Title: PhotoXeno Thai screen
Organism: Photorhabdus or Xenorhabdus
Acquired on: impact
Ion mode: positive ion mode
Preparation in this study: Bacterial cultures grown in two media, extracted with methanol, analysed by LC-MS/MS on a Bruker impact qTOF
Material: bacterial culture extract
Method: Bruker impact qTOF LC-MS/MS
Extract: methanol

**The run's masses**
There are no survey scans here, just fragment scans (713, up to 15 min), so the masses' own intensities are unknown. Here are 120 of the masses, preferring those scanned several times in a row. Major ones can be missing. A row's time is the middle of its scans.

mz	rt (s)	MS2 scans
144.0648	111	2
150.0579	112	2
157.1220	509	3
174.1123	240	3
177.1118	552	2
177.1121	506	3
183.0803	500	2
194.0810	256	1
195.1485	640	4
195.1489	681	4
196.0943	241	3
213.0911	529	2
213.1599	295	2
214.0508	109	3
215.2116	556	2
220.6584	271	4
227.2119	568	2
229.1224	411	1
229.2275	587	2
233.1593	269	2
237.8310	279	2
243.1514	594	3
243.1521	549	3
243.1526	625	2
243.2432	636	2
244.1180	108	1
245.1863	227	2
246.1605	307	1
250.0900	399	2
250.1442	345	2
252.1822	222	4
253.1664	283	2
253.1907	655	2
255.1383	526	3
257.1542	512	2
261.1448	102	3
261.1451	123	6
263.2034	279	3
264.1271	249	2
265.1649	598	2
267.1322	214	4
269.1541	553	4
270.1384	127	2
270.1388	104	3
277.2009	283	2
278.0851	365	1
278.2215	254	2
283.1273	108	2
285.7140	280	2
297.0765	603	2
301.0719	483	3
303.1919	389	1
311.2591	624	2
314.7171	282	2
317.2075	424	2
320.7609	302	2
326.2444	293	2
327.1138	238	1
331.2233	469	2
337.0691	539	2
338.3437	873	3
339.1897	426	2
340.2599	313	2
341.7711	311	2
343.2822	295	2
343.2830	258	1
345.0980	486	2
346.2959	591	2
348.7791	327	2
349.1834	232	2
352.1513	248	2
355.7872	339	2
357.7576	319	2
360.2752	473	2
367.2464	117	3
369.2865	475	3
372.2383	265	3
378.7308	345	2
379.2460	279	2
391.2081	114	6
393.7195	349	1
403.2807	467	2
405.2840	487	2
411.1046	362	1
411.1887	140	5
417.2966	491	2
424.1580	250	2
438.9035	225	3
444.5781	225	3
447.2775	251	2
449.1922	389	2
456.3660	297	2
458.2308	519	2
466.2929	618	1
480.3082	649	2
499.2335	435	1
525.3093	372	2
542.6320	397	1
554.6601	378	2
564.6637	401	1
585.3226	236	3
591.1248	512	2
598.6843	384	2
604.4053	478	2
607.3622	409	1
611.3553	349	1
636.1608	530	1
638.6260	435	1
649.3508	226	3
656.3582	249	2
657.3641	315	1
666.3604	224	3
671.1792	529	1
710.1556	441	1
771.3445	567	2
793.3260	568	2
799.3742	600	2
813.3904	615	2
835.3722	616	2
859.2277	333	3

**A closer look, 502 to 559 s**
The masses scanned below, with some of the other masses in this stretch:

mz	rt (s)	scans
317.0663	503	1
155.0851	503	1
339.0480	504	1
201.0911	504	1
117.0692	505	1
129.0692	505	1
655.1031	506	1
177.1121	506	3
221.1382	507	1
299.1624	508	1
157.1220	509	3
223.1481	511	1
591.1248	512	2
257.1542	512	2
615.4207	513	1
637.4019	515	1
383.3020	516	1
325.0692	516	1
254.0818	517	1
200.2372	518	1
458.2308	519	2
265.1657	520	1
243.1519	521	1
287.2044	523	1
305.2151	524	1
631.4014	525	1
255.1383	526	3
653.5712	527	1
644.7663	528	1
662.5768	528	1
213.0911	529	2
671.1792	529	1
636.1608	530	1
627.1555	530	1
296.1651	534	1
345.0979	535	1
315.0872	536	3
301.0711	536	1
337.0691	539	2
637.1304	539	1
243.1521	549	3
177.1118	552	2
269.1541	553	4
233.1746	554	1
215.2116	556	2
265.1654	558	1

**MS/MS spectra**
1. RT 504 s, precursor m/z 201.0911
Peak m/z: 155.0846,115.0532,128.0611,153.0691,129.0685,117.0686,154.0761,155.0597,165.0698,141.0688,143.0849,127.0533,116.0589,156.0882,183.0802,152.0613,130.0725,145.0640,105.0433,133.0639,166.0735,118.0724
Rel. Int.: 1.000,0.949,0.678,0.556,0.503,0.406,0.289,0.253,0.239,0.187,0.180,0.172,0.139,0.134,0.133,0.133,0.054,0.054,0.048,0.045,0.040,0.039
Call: Composition C13H13O2+; not identified further.
Annotated peaks: 115.0532 = C9H7+; 117.0686 = C9H9+; 127.0533 = C10H7+; 129.0685 = C10H9+; 133.0639 = C9H9O+; 141.0688 = C11H9+; 143.0849 = C11H11+; 145.0640 = C10H9O+; 153.0691 = C12H9+; 155.0846 = C12H11+; 165.0698 = C13H9+; 183.0802 = C13H11O+

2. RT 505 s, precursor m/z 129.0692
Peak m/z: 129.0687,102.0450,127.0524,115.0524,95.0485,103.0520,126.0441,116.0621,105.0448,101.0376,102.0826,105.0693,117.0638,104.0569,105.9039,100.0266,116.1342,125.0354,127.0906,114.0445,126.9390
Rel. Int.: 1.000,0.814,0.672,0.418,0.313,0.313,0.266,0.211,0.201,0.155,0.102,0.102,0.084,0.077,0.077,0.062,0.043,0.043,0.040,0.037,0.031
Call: Composition C10H9+; not identified further.
Annotated peaks: 101.0376 = C8H5+; 103.0520 = C8H7+; 115.0524 = C9H7+; 129.0687 = C10H9+ precursor

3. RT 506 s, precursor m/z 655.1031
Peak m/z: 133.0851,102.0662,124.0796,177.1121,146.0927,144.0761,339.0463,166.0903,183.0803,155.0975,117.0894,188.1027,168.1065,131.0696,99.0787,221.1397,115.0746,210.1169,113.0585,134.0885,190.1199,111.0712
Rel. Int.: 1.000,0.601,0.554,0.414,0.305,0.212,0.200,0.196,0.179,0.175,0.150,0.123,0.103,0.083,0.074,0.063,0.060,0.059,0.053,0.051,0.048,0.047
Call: Composition C32H24NaO14+; not identified further. This ion alone may not settle the call.

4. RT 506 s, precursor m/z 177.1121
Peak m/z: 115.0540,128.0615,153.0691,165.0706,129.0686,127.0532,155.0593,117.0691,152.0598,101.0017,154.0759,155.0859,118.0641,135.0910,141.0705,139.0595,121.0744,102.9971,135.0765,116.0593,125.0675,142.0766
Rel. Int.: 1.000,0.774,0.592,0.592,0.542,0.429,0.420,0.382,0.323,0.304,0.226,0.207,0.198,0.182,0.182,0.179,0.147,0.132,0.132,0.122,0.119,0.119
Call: Neutral losses: H2O + NH3 to 142.0766.

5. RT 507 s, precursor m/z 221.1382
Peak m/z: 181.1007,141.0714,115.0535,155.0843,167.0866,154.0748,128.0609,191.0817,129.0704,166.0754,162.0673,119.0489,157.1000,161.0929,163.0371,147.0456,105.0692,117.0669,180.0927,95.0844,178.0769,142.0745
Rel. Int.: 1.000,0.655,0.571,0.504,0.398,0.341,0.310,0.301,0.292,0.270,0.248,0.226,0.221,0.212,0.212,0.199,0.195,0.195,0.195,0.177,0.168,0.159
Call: Unknown.

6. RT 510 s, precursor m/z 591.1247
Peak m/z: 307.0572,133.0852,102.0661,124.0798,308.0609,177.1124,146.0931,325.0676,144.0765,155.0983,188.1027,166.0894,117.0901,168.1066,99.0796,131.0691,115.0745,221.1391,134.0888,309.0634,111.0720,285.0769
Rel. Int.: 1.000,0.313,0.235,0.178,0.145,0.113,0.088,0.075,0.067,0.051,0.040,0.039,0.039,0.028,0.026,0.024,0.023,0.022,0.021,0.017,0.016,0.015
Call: Composition C32H24NaO10+; not identified further.

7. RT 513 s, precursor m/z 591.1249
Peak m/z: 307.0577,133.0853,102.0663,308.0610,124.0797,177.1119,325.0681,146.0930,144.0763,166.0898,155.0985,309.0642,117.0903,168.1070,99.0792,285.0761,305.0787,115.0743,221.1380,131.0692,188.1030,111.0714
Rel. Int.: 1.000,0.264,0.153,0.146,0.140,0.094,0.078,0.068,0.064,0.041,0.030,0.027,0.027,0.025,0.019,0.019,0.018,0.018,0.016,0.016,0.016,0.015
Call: Composition C32H24NaO10+; not identified further.

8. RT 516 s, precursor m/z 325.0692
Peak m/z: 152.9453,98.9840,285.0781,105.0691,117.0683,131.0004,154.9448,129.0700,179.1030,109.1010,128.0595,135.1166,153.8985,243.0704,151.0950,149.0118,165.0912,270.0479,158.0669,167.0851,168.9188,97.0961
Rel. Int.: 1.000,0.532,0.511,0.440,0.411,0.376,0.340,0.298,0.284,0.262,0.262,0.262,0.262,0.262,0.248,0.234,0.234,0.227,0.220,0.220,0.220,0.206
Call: By mass alone: 109.1010 C8H13+.

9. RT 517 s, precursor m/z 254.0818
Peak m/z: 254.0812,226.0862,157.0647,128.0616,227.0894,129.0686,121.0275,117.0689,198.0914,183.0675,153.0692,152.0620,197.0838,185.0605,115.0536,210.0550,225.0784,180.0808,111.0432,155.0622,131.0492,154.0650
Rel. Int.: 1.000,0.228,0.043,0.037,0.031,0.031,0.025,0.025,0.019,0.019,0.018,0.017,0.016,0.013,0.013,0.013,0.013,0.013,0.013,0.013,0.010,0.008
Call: Composition C15H12NO3+; not identified further.
Annotated peaks: 111.0432 = C6H7O2+; 115.0536 = C9H7+; 117.0689 = C9H9+; 121.0275 = C7H5O2+; 129.0686 = C10H9+; 131.0492 = C9H7O+; 153.0692 = C12H9+; 157.0647 = C11H9O+; 180.0808 = C13H10N+; 185.0605 = C12H9O2+; 198.0914 = C13H12NO+; 210.0550 = C13H8NO2+; 226.0862 = C14H12NO2+; 254.0812 = C15H12NO3+ precursor

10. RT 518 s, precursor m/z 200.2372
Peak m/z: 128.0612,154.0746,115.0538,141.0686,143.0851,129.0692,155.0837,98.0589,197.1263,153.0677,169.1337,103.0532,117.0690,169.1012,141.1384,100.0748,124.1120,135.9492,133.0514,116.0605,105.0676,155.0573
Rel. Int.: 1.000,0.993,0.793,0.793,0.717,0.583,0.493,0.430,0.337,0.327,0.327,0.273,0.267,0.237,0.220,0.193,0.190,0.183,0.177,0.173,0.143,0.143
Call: No annotation.

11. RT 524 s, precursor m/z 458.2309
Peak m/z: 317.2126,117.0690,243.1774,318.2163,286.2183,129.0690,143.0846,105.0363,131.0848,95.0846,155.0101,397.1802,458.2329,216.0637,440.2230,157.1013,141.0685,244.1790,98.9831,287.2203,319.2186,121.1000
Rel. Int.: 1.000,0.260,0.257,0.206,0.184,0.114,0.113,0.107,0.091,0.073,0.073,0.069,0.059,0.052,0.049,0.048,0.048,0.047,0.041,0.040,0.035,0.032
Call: Ion C22H37NO7P+, likely [M+H]+ of C22H36NO7P; structure open.
Annotated peaks: 95.0846 = C7H11+; 98.9831 = H4O4P+; 117.0690 = C9H9+; 129.0690 = C10H9+; 131.0848 = C10H11+; 143.0846 = C11H11+; 157.1013 = C12H13+; 286.2183 = C19H28NO+; 317.2126 = C20H29O3+; 458.2329 = C22H37NO7P+ precursor
Candidates for C22H36NO7P [M+H]+, with the chance of each: NCCOP(=O)(O)OCC(O)COC(=O)CCCCCCCC=CCc1ccccc1 (in silico): 14%; not listed: 86%

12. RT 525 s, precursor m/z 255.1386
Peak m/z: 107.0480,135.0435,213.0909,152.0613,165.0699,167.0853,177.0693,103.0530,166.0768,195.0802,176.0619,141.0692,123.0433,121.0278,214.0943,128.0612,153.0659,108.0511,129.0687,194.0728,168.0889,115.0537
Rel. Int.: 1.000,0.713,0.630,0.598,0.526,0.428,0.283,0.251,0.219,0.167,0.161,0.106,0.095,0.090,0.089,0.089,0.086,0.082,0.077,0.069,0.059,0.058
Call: Probably not a sample metabolite as such: calcium adduct ion, CaC14H24Na+.

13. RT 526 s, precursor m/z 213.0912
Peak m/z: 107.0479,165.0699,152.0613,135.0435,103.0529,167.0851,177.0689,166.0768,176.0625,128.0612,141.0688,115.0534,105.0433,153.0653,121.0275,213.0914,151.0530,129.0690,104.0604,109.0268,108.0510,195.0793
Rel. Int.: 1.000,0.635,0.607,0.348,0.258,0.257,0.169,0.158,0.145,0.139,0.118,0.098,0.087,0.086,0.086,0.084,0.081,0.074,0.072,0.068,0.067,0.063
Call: Composition C14H13O2+; not identified further.
Annotated peaks: 103.0529 = C8H7+; 107.0479 = C7H7O+; 109.0268 = C6H5O2+; 115.0534 = C9H7+; 121.0275 = C7H5O2+; 129.0690 = C10H9+; 135.0435 = C8H7O2+; 141.0688 = C11H9+; 151.0530 = C12H7+; 165.0699 = C13H9+; 167.0851 = C13H11+; 177.0689 = C14H9+; 195.0793 = C14H11O+; 213.0914 = C14H13O2+ precursor

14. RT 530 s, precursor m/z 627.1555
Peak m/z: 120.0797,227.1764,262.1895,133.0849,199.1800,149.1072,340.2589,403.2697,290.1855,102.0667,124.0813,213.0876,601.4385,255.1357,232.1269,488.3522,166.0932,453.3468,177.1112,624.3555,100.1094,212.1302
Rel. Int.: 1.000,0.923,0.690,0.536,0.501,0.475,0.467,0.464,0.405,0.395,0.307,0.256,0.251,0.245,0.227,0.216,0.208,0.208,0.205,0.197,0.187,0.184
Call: No confident match or formula.

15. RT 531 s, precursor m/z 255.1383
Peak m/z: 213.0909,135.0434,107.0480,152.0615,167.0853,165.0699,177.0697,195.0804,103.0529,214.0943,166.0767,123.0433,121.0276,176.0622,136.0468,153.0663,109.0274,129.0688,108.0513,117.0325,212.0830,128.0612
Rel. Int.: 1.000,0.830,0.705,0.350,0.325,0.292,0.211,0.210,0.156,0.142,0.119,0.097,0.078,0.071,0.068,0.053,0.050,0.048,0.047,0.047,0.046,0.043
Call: Probably not a sample metabolite as such: calcium adduct ion, CaC14H24Na+.

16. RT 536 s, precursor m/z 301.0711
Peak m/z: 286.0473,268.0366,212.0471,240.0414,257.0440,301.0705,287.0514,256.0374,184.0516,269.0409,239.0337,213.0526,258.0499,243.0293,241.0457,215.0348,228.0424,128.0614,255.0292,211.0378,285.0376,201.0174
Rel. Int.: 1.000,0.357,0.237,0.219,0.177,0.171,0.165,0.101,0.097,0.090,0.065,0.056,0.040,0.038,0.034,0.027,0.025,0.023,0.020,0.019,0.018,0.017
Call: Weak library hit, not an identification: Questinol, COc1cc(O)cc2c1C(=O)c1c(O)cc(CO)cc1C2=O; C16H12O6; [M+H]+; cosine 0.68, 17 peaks. Candidate ion formulas, none certain: C16H13O6+ 0.25.

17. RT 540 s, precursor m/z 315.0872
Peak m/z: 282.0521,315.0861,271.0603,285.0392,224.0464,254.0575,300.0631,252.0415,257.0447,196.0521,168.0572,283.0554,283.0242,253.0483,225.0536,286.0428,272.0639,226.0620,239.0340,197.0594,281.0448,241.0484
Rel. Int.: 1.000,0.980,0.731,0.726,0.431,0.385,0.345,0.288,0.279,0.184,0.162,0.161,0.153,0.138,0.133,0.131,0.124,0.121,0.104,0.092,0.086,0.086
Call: Ion C17H15O6+, likely [M+H]+ of C17H14O6; structure open.
Annotated peaks: 197.0594 = C13H9O2+; 225.0536 = C14H9O3+; 241.0484 = C14H9O4+; 253.0483 = C15H9O4+; 257.0447 = C14H9O5+; 271.0603 = C15H11O5+; 281.0448 = C16H9O5+; 285.0392 = C15H9O6+; 315.0861 = C17H15O6+ precursor

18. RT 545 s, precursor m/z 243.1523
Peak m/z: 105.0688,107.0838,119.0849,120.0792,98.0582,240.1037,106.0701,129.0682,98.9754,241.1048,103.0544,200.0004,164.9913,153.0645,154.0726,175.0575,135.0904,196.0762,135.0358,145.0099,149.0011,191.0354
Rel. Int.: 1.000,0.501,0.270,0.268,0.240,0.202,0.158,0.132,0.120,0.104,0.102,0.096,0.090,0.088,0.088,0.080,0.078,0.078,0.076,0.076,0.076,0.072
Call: Candidate ion formulas, none certain: C12H23N2OS+ 0.11.

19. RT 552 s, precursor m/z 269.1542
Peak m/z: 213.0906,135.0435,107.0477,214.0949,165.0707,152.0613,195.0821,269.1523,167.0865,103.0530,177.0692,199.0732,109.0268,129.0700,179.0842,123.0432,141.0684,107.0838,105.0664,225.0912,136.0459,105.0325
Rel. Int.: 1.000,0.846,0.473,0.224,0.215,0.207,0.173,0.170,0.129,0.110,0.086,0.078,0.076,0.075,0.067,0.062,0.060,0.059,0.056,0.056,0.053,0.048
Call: Probably not a sample metabolite as such: calcium adduct ion, CaC15H26Na+.

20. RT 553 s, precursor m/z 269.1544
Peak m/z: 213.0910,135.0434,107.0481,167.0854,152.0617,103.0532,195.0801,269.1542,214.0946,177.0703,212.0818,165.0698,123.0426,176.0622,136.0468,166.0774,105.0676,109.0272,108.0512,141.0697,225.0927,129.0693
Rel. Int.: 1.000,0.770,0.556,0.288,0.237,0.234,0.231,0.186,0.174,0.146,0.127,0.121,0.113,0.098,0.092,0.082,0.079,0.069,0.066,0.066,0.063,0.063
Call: Probably not a sample metabolite as such: calcium adduct ion, CaC15H26Na+.

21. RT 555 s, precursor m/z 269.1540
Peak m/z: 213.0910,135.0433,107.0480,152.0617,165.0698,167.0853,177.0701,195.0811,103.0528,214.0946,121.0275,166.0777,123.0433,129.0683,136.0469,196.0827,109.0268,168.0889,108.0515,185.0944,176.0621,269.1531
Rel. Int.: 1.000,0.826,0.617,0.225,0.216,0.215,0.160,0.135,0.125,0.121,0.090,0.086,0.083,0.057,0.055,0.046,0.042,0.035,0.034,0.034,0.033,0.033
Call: Probably not a sample metabolite as such: calcium adduct ion, CaC15H26Na+.

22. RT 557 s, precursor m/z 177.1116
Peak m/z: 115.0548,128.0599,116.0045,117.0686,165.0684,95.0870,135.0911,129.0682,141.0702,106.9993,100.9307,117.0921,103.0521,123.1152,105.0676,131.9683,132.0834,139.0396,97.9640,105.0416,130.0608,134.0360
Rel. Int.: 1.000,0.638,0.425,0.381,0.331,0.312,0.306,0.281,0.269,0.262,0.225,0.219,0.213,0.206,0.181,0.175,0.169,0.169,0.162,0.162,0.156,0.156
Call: Neutral losses: C2H4O2 to 117.0921. By mass alone: 117.0921 C6H13O2+.

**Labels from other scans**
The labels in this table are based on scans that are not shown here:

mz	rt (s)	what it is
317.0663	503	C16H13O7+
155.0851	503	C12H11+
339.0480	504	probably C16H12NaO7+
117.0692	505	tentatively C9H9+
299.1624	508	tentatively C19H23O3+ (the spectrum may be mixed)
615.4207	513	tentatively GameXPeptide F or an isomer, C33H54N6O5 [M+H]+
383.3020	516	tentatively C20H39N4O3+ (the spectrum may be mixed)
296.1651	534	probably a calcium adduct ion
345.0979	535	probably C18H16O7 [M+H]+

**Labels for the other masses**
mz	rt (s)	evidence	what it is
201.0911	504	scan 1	C13H13O2+
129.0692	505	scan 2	C10H9+
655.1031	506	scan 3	probably C32H24NaO14+
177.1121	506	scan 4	unassigned
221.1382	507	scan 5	unassigned
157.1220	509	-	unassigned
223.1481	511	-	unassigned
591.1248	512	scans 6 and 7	C32H24NaO10+
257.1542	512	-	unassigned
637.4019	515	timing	probably [M+Na]+ of the molecule that gives 615.4207 (tentatively GameXPeptide F or an isomer)
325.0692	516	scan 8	unassigned
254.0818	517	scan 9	C15H12NO3+
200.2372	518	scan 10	unassigned
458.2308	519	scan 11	probably C22H36NO7P [M+H]+
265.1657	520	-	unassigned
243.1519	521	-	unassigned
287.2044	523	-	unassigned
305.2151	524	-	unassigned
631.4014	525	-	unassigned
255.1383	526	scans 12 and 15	probably a calcium adduct ion
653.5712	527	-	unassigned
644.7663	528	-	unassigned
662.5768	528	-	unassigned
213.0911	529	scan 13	C14H13O2+
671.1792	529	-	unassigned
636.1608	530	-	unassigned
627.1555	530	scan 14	unassigned
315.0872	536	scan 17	probably C17H14O6 [M+H]+
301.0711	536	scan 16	unassigned
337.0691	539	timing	probably [M+Na]+ of the molecule that gives 315.0872 (C17H14O6)
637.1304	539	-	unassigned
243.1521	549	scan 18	unassigned
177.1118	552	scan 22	unassigned
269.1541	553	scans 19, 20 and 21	probably a calcium adduct ion
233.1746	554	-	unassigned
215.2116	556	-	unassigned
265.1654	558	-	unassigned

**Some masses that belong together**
- At 513 s, 2 masses probably come from one molecule, tentatively GameXPeptide F or an isomer (C33H54N6O5): 615.4207 [M+H]+ and 637.4019 [M+Na]+.
- At 536 s, 2 masses probably come from one molecule, C17H14O6: 315.0872 [M+H]+ and 337.0691 [M+Na]+.